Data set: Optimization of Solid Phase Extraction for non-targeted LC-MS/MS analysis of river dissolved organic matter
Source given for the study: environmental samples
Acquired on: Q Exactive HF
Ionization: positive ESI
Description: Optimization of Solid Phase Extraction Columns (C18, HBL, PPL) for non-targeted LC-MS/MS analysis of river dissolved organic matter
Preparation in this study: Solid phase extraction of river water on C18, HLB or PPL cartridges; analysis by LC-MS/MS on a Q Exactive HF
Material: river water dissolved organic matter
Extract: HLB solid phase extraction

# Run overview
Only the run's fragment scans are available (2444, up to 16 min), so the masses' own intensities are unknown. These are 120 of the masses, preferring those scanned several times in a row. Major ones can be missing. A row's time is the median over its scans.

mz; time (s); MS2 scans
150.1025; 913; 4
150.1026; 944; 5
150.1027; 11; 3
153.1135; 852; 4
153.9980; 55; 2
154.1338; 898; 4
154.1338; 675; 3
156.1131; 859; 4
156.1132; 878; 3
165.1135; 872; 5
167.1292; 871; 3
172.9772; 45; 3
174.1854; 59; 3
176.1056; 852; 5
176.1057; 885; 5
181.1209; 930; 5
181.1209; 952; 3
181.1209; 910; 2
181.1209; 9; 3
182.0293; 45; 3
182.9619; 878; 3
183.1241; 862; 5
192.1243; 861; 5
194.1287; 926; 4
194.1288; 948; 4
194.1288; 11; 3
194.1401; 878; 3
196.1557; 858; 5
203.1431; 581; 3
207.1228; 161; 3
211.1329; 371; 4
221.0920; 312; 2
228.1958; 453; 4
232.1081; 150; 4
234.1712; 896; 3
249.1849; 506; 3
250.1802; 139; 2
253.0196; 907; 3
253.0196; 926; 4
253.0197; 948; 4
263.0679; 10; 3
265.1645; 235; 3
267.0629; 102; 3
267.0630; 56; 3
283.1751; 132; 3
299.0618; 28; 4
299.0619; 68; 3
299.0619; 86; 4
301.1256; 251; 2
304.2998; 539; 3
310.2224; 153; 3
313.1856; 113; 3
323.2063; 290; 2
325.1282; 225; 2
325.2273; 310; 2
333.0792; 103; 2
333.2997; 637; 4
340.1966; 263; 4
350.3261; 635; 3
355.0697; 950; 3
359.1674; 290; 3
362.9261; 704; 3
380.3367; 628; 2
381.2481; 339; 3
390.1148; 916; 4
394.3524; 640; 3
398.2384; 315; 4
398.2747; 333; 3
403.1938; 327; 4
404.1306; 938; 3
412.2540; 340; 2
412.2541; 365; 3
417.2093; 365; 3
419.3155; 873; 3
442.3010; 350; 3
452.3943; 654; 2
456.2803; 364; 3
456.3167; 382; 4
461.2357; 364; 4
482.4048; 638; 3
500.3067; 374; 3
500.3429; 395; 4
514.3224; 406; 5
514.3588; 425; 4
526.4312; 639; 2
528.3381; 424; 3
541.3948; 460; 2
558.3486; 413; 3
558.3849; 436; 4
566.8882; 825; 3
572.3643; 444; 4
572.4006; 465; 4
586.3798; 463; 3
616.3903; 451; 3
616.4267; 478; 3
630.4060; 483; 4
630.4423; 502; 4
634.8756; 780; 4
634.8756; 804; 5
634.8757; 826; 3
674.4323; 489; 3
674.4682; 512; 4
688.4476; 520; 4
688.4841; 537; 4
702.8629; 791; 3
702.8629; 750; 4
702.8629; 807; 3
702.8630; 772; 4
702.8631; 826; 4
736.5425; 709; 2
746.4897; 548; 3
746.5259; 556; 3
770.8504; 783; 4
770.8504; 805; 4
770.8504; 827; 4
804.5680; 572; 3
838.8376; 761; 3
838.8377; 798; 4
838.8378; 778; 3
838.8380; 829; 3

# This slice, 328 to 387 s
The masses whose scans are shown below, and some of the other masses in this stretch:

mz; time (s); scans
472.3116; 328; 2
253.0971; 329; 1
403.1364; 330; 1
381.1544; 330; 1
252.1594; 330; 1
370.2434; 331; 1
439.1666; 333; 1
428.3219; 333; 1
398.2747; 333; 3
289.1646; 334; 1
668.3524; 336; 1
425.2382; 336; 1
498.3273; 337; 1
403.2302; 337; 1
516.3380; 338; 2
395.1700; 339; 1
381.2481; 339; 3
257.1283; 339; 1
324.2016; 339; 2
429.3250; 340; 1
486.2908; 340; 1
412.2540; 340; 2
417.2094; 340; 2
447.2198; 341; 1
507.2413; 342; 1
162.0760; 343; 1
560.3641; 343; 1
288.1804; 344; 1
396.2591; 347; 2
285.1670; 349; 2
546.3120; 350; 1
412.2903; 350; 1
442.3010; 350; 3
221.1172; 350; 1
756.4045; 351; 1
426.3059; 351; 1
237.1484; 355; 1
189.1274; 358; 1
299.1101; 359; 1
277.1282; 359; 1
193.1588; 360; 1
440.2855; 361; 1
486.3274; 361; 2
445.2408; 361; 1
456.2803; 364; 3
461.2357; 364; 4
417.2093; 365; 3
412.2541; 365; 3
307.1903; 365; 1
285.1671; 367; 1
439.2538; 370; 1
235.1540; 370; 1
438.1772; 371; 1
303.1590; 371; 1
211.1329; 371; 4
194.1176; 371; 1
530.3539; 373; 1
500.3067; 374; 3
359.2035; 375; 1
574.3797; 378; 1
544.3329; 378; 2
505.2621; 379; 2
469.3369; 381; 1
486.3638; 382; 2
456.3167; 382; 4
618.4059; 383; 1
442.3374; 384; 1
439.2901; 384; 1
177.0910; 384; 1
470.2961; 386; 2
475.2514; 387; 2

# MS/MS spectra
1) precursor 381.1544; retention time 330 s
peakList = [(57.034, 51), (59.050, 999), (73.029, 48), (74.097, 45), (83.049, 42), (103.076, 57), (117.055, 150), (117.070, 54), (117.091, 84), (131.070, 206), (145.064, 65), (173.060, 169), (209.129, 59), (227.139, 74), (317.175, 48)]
Likely formula C19H24O8 ([M+H]+, ion C19H25O8+). (p = 0.80).
Annotated peaks:
57.034: C3H5O+
59.050: C3H7O+
73.029: C3H5O2+
83.049: C5H7O+
103.076: C5H11O2+
117.055: C5H9O3+
117.070: C9H9+
117.091: C6H13O2+
131.070: C6H11O3+
145.064: C10H9O+
173.060: C11H9O2+

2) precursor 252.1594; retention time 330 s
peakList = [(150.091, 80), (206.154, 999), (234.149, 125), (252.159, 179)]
Likely formula C14H21NO3 ([M+H]+, ion C14H22NO3+). (p = 0.98).
Possible structures for C14H21NO3 [M+H]+ (probability):
2-(4-methoxyanilino)heptanoic acid, CCCCCC(Nc1ccc(OC)cc1)C(=O)O 0.15
2-(4-methoxyanilino)-3-methylhexanoic acid, CCCC(C)C(Nc1ccc(OC)cc1)C(=O)O 0.03
not listed 0.82
Annotated peaks:
150.091: C9H12NO+ (loss of C5H10O2)
206.154: C13H20NO+ (loss of CH2O2)
234.149: C14H20NO2+ (loss of H2O)
252.159: precursor

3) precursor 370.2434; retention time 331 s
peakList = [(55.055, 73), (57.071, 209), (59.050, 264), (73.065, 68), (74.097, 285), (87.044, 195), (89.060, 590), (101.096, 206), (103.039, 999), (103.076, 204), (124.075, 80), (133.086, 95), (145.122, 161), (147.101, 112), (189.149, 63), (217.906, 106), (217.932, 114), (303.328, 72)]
Ion formula C16H36NO8+; adduct and structure open. (p = 1.00).
Annotated peaks:
55.055: C4H7+
57.071: C4H9+
59.050: C3H7O+
73.065: C4H9O+
87.044: C4H7O2+
89.060: C4H9O2+
101.096: C6H13O+
103.039: C4H7O3+
103.076: C5H11O2+
133.086: C6H13O3+
145.122: C8H17O2+
147.101: C7H15O3+
189.149: C10H21O3+ (loss of C6H15NO5)

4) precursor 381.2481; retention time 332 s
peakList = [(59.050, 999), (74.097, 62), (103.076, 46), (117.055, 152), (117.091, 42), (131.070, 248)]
Likely formula C18H36O8 ([M+H]+, ion C18H37O8+). (p = 0.91). Likely class: Organooxygen compounds.
Possible structures for C18H36O8 [M+H]+ (probability):
CC(O)COC(C)COC(C)COC(C)COC(C)COC(C)C(=O)O (in silico) 0.18
CC(O)COC(C)COC(C)COC(C)C(=O)OC(C)COC(C)CO 0.05
CC(O)COC(C)COC(C)COC(C)COC(C)COCCC(=O)O 0.03
not listed 0.74
Annotated peaks:
59.050: C3H7O+
103.076: C5H11O2+
117.055: C5H9O3+
117.091: C6H13O2+
131.070: C6H11O3+

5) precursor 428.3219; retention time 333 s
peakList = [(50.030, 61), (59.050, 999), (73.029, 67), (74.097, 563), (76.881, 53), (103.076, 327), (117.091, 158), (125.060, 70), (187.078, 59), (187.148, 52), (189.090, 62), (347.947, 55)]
Ion formula C20H46NO8+; adduct and structure open. (p = 0.98). Likely class: Organooxygen compounds.
Annotated peaks:
59.050: C3H7O+
73.029: C3H5O2+
103.076: C5H11O2+
117.091: C6H13O2+
125.060: C7H9O2+
187.148: C14H19+

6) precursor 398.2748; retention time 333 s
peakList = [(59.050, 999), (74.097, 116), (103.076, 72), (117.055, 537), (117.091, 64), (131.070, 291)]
Likely formula C18H36O8 ([M+NH4]+, ion C18H40NO8+). (p = 0.96). Likely class: Organooxygen compounds.
Possible structures for C18H36O8 [M+NH4]+ (probability):
CC(O)COC(C)COC(C)COC(C)C(=O)OC(C)COC(C)CO 0.06
COCCOCCOCCOCCOCCOCCC(=O)OC(C)(C)C 0.04
not listed 0.90
Annotated peaks:
59.050: C3H7O+
103.076: C5H11O2+
117.055: C5H9O3+
117.091: C6H13O2+
131.070: C6H11O3+

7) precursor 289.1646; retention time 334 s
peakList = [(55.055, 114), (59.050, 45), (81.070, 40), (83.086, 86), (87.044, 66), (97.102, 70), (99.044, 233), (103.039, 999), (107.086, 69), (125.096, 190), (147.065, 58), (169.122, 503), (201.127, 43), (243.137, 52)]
Ion formula C14H25O6+; adduct and structure open. (p = 0.94).
Annotated peaks:
55.055: C4H7+
59.050: C3H7O+
81.070: C6H9+
83.086: C6H11+
87.044: C4H7O2+
97.102: C7H13+ (loss of C7H12O6)
99.044: C5H7O2+ (loss of C9H18O4)
103.039: C4H7O3+ (loss of C10H18O3)
107.086: C8H11+ (loss of C6H14O6)
125.096: C8H13O+ (loss of C6H12O5)
147.065: C6H11O4+ (loss of C8H14O2)
169.122: C10H17O2+ (loss of C4H8O4)

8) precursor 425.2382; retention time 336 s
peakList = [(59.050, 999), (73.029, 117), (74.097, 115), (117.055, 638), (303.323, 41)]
Ion formula C19H37O10+; adduct and structure open. This ion alone may not settle the call. (p = 0.90).
Annotated peaks:
59.050: C3H7O+
73.029: C3H5O2+
117.055: C5H9O3+

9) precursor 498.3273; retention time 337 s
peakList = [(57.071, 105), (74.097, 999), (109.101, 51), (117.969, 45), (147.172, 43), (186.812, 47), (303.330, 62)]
Ion formula C23H48NO10+; adduct and structure open. This ion alone may not settle the call. (p = 0.93).
Annotated peaks:
57.071: C4H9+
74.097: C4H12N+
109.101: C8H13+

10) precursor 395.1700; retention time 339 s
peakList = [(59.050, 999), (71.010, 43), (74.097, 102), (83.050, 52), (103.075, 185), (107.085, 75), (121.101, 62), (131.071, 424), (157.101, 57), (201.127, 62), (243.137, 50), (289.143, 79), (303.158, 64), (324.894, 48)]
Likely formula C20H26O8 ([M+H]+, ion C20H27O8+). (p = 0.90).
Annotated peaks:
59.050: C3H7O+
83.050: C5H7O+
103.075: C5H11O2+
107.085: C8H11+
121.101: C9H13+
131.071: C6H11O3+
157.101: C12H13+
201.127: C14H17O+ (loss of C6H10O7)
289.143: C17H21O4+ (loss of C3H6O4)

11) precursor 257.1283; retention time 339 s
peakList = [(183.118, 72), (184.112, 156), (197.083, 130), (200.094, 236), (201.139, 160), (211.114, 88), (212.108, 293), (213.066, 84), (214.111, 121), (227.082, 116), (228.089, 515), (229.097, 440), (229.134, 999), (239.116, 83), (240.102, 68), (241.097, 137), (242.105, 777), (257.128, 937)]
Ion formula C15H17N2O2+; adduct and structure open. (p = 1.00).
Annotated peaks:
183.118: C14H15+ (loss of CH2N2O2)
184.112: C13H14N+ (loss of C2H3NO2)
200.094: C12H12N2O+•
201.139: C13H17N2+ (loss of C2O2)
212.108: C14H14NO+ (loss of CH3NO)
213.066: C12H9N2O2+ (loss of C3H8)
214.111: C13H14N2O+•
227.082: C13H11N2O2+ (loss of C2H6)
228.089: C13H12N2O2+•
229.097: C13H13N2O2+ (loss of C2H4)
229.134: C14H17N2O+ (loss of CO)
240.102: C15H14NO2+ (loss of NH3)
241.097: C14H13N2O2+ (loss of CH4)
242.105: C14H14N2O2+•
257.128: precursor

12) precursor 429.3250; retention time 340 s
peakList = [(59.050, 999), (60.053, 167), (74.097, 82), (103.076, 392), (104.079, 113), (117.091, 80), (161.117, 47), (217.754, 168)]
Likely formula C20H42O8 ([M+NH4]+, ion C20H46NO8+). (p = 0.85) Likely class: Organooxygen compounds. What was isolated is the M+1 isotope of that ion.

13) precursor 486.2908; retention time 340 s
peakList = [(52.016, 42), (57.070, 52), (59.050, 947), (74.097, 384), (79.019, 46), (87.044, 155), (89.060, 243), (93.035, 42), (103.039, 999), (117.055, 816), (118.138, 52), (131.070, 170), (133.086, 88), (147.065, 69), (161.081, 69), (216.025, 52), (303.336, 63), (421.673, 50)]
Ion formula C21H44NO11+; adduct and structure open. (p = 0.99). Likely class: Carboxylic acids and derivatives.
Annotated peaks:
57.070: C4H9+
59.050: C3H7O+
79.019: C5H3O+
87.044: C4H7O2+
89.060: C4H9O2+
103.039: C4H7O3+
117.055: C5H9O3+
131.070: C6H11O3+
133.086: C6H13O3+
147.065: C6H11O4+
161.081: C7H13O4+

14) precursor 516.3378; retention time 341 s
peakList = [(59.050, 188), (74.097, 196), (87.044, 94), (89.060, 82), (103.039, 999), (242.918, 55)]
Likely formula C23H46O11 ([M+NH4]+, ion C23H50NO11+). (p = 0.98). Likely class: Carboxylic acids and derivatives.
Possible structures for C23H46O11 [M+NH4]+ (probability):
COCCOCCOCCOCCOCCOCCOCCOCCOCC(=O)OC(C)(C)C 0.48
CCC(C)COCCOCCOCCOCCOCCOCCOCCOCCOCC(=O)O 0.03
CCCCCOCCOCCOCCOCCOCCOCCOCCOCCOCC(=O)O 0.03
not listed 0.46
Annotated peaks:
59.050: C3H7O+
87.044: C4H7O2+
89.060: C4H9O2+
103.039: C4H7O3+

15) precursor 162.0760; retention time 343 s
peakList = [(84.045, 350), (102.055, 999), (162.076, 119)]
Ion formula C6H12NO4+; adduct and structure open. (p = 1.00). Likely class: Carboxylic acids and derivatives.
Annotated peaks:
84.045: C4H6NO+ (loss of C2H6O3)
102.055: C4H8NO2+ (loss of C2H4O2)
162.076: precursor

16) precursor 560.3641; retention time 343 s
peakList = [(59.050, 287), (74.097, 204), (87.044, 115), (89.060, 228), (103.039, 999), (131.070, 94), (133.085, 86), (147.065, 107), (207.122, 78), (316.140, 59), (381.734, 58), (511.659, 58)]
Ion formula C25H54NO12+; adduct and structure open. (p = 0.99). Likely class: Carboxylic acids and derivatives.
Annotated peaks:
59.050: C3H7O+
87.044: C4H7O2+
89.060: C4H9O2+
103.039: C4H7O3+
131.070: C6H11O3+
133.085: C6H13O3+
147.065: C6H11O4+

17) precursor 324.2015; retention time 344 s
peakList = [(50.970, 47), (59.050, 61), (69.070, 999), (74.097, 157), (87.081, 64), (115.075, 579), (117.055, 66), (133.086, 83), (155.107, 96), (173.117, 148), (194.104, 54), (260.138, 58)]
Best ion formula, uncertain: C14H30NO7+. (p = 0.51).
Annotated peaks:
59.050: C3H7O+
69.070: C5H9+
87.081: C5H11O+
115.075: C6H11O2+
117.055: C5H9O3+
133.086: C6H13O3+ (loss of C8H17NO4)
155.107: C9H15O2+
173.117: C9H17O3+ (loss of C5H13NO4)

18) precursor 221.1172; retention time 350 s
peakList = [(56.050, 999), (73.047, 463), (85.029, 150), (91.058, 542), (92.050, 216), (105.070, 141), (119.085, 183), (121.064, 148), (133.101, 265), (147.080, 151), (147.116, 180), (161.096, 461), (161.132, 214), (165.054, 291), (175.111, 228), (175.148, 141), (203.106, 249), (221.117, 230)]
Ion formula C13H17O3+; adduct and structure open. (p = 1.00).
Annotated peaks:
85.029: C4H5O2+ (loss of C9H12O)
105.070: C8H9+ (loss of C5H8O3)
119.085: C9H11+ (loss of C4H6O3)
121.064: C8H9O+ (loss of C5H8O2)
133.101: C10H13+ (loss of C3H4O3)
147.080: C10H11O+ (loss of C3H6O2)
147.116: C11H15+ (loss of C2H2O3)
161.096: C11H13O+ (loss of C2H4O2)
165.054: C9H9O3+ (loss of C4H8)
175.111: C12H15O+ (loss of CH2O2)
203.106: C13H15O2+ (loss of H2O)
221.117: precursor

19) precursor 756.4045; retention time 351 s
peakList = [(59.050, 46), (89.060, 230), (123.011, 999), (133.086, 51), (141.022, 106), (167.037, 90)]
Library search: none. Formula: undetermined. Low-mass fragments fit 133.086 C6H13O3+, 89.060 C4H9O2+. Often a marker: 89.060 (polyethylene glycol unit); isomers are possible.

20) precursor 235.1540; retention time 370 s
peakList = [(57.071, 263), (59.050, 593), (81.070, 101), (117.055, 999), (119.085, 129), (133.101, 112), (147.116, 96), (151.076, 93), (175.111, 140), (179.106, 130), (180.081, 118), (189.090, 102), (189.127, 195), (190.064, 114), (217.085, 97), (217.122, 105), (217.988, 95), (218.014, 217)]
Likely formula C11H22O5 ([M+H]+, ion C11H23O5+). (p = 0.77).
Annotated peaks:
57.071: C4H9+ (loss of C7H14O5)
59.050: C3H7O+ (loss of C8H16O4)
81.070: C6H9+
117.055: C5H9O3+ (loss of C6H14O2)
119.085: C9H11+
133.101: C10H13+
151.076: C9H11O2+

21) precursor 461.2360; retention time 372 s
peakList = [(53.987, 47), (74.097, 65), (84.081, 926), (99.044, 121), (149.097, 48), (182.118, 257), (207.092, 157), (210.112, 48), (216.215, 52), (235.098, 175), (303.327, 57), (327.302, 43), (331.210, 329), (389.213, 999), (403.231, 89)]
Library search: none. Formula: undetermined. Low-mass fragments fit 99.044 C5H7O2+, 84.081 C5H10N+. Often a marker: 84.081 (lysine or pipecolate immonium); isomers are possible.

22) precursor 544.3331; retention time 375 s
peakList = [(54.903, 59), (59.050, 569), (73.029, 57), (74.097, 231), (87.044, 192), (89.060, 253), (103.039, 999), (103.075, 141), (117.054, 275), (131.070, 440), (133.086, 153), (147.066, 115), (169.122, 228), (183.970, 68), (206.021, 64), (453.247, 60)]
Ion formula C24H50NO12+; adduct and structure open. (p = 0.99). Likely class: Carboxylic acids and derivatives.
Annotated peaks:
59.050: C3H7O+
73.029: C3H5O2+
87.044: C4H7O2+
89.060: C4H9O2+
103.039: C4H7O3+
103.075: C5H11O2+
117.054: C5H9O3+
131.070: C6H11O3+
133.086: C6H13O3+
147.066: C6H11O4+
169.122: C10H17O2+

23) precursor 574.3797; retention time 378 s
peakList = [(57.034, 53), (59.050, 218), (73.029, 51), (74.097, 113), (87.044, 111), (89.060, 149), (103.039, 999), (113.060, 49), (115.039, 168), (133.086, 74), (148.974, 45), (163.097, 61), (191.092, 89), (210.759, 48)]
Likely formula C26H52O12 ([M+NH4]+, ion C26H56NO12+). (p = 0.97). Likely class: Carboxylic acids and derivatives.
Annotated peaks:
57.034: C3H5O+
59.050: C3H7O+
73.029: C3H5O2+
87.044: C4H7O2+
89.060: C4H9O2+
103.039: C4H7O3+
113.060: C6H9O2+
115.039: C5H7O3+
133.086: C6H13O3+
163.097: C7H15O4+
191.092: C8H15O5+

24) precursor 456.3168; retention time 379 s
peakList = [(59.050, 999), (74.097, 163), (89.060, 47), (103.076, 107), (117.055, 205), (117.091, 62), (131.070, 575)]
Likely formula C21H42O9 ([M+NH4]+, ion C21H46NO9+). (p = 0.97).
Possible structures for C21H42O9 [M+NH4]+ (probability):
CC(O)COC(C)COC(C)COC(C)COC(C)COC(C)COC(C)C(=O)O (in silico) 0.06
CC(O)COC(C)COC(C)COC(C)COC(C)COC(C)COCCC(=O)O 0.04
not listed 0.90
Annotated peaks:
59.050: C3H7O+
89.060: C4H9O2+
103.076: C5H11O2+
117.055: C5H9O3+
117.091: C6H13O2+
131.070: C6H11O3+

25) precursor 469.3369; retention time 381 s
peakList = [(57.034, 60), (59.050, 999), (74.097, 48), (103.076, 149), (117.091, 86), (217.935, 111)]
Ion formula C23H49O9+; adduct and structure open. This ion alone may not settle the call. (p = 0.95).
Annotated peaks:
57.034: C3H5O+
59.050: C3H7O+
103.076: C5H11O2+
117.091: C6H13O2+

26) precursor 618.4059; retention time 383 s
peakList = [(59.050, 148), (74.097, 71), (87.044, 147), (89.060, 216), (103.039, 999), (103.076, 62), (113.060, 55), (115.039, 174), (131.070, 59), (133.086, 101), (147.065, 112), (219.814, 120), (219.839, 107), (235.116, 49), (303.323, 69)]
Likely formula C28H56O13 ([M+NH4]+, ion C28H60NO13+). (p = 0.98). Likely class: Carboxylic acids and derivatives.
Annotated peaks:
59.050: C3H7O+
87.044: C4H7O2+
89.060: C4H9O2+
103.039: C4H7O3+
103.076: C5H11O2+
113.060: C6H9O2+
115.039: C5H7O3+
131.070: C6H11O3+
133.086: C6H13O3+
147.065: C6H11O4+

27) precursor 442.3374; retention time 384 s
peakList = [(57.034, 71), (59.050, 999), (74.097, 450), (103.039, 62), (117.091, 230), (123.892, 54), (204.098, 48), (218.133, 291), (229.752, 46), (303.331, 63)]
Ion formula C21H48NO8+; adduct and structure open. (p = 0.93). Likely class: Organooxygen compounds.
Annotated peaks:
57.034: C3H5O+
59.050: C3H7O+
103.039: C4H7O3+
117.091: C6H13O2+

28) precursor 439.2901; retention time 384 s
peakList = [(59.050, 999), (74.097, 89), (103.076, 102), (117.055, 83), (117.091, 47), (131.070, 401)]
Elutes with scan 24, and together they fit one molecule, C21H42O9, as [M+NH4]+ there and [M+H]+ here. The ion is then C21H43O9+.
Possible structures for C21H42O9 [M+H]+ (probability):
CC(O)COC(C)COC(C)COC(C)COC(C)COC(C)COC(C)C(=O)O (in silico) 0.17
CC(O)COC(C)COC(C)COC(C)COC(C)COC(C)COCCC(=O)O 0.08
not listed 0.75
Annotated peaks:
59.050: C3H7O+
103.076: C5H11O2+
117.055: C5H9O3+
117.091: C6H13O2+
131.070: C6H11O3+

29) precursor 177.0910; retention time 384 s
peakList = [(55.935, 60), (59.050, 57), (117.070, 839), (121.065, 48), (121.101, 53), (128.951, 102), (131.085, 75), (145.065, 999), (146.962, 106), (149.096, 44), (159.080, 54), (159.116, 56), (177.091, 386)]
Ion formula C11H13O2+; adduct and structure open. (p = 1.00). Likely class: Phenols.
Annotated peaks:
59.050: C3H7O+ (loss of C8H6O)
117.070: C9H9+ (loss of C2H4O2)
121.065: C8H9O+ (loss of C3H4O)
121.101: C9H13+ (loss of C2O2)
131.085: C10H11+ (loss of CH2O2)
145.065: C10H9O+ (loss of CH4O)
149.096: C10H13O+ (loss of CO)
159.080: C11H11O+ (loss of H2O)
177.091: precursor

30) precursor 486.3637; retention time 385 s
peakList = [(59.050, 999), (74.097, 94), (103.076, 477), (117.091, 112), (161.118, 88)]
Likely formula C23H48O9 ([M+NH4]+, ion C23H52NO9+). (p = 0.97). Likely class: Organooxygen compounds.
Possible structures for C23H48O9 [M+NH4]+ (probability):
CC(O)COC(C)COC(C)COC(C)COC(C)COC(C)COC(C)COCCO (in silico) 0.09
CC(CO)OCC(C)OCC(C)OCC(C)OCC(C)OCC(C)OCC(C)OCCO (in silico) 0.03
not listed 0.88
Annotated peaks:
59.050: C3H7O+
103.076: C5H11O2+
117.091: C6H13O2+
161.118: C8H17O3+

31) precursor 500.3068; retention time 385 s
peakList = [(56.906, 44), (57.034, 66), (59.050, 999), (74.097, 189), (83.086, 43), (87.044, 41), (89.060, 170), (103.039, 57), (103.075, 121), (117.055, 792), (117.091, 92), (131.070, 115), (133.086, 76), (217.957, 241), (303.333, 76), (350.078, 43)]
Likely formula C22H42O11 ([M+NH4]+, ion C22H46NO11+). (p = 0.94).
Annotated peaks:
57.034: C3H5O+
59.050: C3H7O+
83.086: C6H11+
87.044: C4H7O2+
89.060: C4H9O2+
103.039: C4H7O3+
103.075: C5H11O2+
117.055: C5H9O3+
117.091: C6H13O2+
131.070: C6H11O3+
133.086: C6H13O3+

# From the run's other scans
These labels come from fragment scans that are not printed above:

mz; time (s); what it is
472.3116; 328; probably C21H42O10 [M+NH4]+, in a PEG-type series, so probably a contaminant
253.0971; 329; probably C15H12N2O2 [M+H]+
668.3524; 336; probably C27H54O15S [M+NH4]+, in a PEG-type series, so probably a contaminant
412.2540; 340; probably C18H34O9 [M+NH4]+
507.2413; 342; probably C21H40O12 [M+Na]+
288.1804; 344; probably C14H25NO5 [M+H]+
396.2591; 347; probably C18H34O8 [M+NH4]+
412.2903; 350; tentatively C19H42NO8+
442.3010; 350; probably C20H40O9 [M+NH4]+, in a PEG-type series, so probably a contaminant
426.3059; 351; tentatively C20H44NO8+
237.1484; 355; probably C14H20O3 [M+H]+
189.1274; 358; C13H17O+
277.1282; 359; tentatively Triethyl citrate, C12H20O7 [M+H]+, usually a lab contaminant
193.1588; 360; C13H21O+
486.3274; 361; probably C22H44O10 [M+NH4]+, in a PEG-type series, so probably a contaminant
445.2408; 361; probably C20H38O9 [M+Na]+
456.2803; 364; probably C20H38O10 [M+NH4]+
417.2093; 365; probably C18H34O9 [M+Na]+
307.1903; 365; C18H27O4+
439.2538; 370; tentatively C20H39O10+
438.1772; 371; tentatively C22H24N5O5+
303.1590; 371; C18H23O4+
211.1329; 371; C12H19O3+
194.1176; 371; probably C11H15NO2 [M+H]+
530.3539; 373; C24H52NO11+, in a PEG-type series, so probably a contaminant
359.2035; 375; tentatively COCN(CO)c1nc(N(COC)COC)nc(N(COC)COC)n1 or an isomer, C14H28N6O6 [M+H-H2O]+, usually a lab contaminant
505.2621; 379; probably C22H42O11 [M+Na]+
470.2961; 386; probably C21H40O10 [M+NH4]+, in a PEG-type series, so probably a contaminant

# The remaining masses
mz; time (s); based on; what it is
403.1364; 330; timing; probably [M+Na]+ of the molecule that gives 381.1544 (C19H24O8)
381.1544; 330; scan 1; probably C19H24O8 [M+H]+
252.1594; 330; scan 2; probably C14H21NO3 [M+H]+
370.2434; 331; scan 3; C16H36NO8+
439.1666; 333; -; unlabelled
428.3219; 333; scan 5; C20H46NO8+
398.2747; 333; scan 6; probably C18H36O8 [M+NH4]+, in a PEG-type series, so probably a contaminant
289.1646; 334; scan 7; C14H25O6+
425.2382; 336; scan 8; probably C19H37O10+
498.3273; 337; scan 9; probably C23H48NO10+
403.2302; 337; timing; probably [M+Na]+ of the molecule that gives 381.2481 (C18H36O8)
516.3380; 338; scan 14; probably C23H46O11 [M+NH4]+, in a PEG-type series, so probably a contaminant
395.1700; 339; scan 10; probably C20H26O8 [M+H]+
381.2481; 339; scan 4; probably C18H36O8 [M+H]+
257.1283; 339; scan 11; C15H17N2O2+
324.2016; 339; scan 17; tentatively C14H30NO7+
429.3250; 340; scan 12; perhaps an isotope peak of C20H46NO8+
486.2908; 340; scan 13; C21H44NO11+
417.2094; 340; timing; probably [M+Na]+ of the molecule that gives 412.2540 (C18H34O9)
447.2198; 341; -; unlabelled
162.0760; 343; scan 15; C6H12NO4+
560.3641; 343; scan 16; C25H54NO12+, in a PEG-type series, so probably a contaminant
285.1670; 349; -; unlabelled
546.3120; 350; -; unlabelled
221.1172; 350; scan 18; C13H17O3+
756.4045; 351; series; probably a PEG-type polymer or detergent, in a series with steps of C2H4O
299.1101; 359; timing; probably [M+Na]+ of the molecule that gives 277.1282 (tentatively Triethyl citrate), usually a lab contaminant
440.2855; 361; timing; probably [M+NH4]+ of the molecule that gives 445.2408 (C20H38O9)
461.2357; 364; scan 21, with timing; probably [M+Na]+ of the molecule that gives 456.2803 (C20H38O10)
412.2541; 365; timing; probably [M+NH4]+ of the molecule that gives 417.2093 (C18H34O9)
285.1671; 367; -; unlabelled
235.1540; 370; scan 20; probably C11H22O5 [M+H]+
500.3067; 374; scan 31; probably C22H42O11 [M+NH4]+
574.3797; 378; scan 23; probably C26H52O12 [M+NH4]+, in a PEG-type series, so probably a contaminant
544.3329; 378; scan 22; C24H50NO12+
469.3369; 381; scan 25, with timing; probably [M+H]+ of the molecule that gives 486.3638 (C23H48O9)
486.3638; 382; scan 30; probably C23H48O9 [M+NH4]+
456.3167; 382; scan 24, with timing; probably [M+NH4]+ of the molecule that gives 439.2901 (C21H42O9)
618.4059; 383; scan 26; probably C28H56O13 [M+NH4]+, in a PEG-type series, so probably a contaminant
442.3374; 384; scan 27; C21H48NO8+
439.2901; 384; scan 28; probably C21H42O9 [M+H]+
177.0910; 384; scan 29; C11H13O2+
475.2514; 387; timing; probably [M+Na]+ of the molecule that gives 470.2961 (C21H40O10), in a PEG-type series, so probably a contaminant

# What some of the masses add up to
- At 330 s, 2 masses probably come from one molecule, C19H24O8: 381.1544 [M+H]+ and 403.1364 [M+Na]+.
- At 339 s, 2 masses probably come from one molecule, C18H36O8: 381.2481 [M+H]+ and 403.2302 [M+Na]+.
- At 340 s, 2 masses probably come from one molecule, C18H34O9: 412.2540 [M+NH4]+ and 417.2094 [M+Na]+.
- At 359 s, 2 masses probably come from one molecule, tentatively Triethyl citrate (C12H20O7), usually a lab contaminant: 277.1282 [M+H]+ and 299.1101 [M+Na]+.
- At 361 s, 2 masses probably come from one molecule, C20H38O9: 445.2408 [M+Na]+ and 440.2855 [M+NH4]+.
- At 364 s, 2 masses probably come from one molecule, C20H38O10: 456.2803 [M+NH4]+ and 461.2357 [M+Na]+.
- At 365 s, 2 masses probably come from one molecule, C18H34O9: 417.2093 [M+Na]+ and 412.2541 [M+NH4]+.
- At 382 s, 2 masses probably come from one molecule, C23H48O9: 486.3638 [M+NH4]+ and 469.3369 [M+H]+.
- At 384 s, 2 masses probably come from one molecule, C21H42O9: 439.2901 [M+H]+ and 456.3167 [M+NH4]+.
- At 386 s, 2 masses probably come from one molecule, C21H40O10, in a PEG-type series, so probably a contaminant: 470.2961 [M+NH4]+ and 475.2514 [M+Na]+.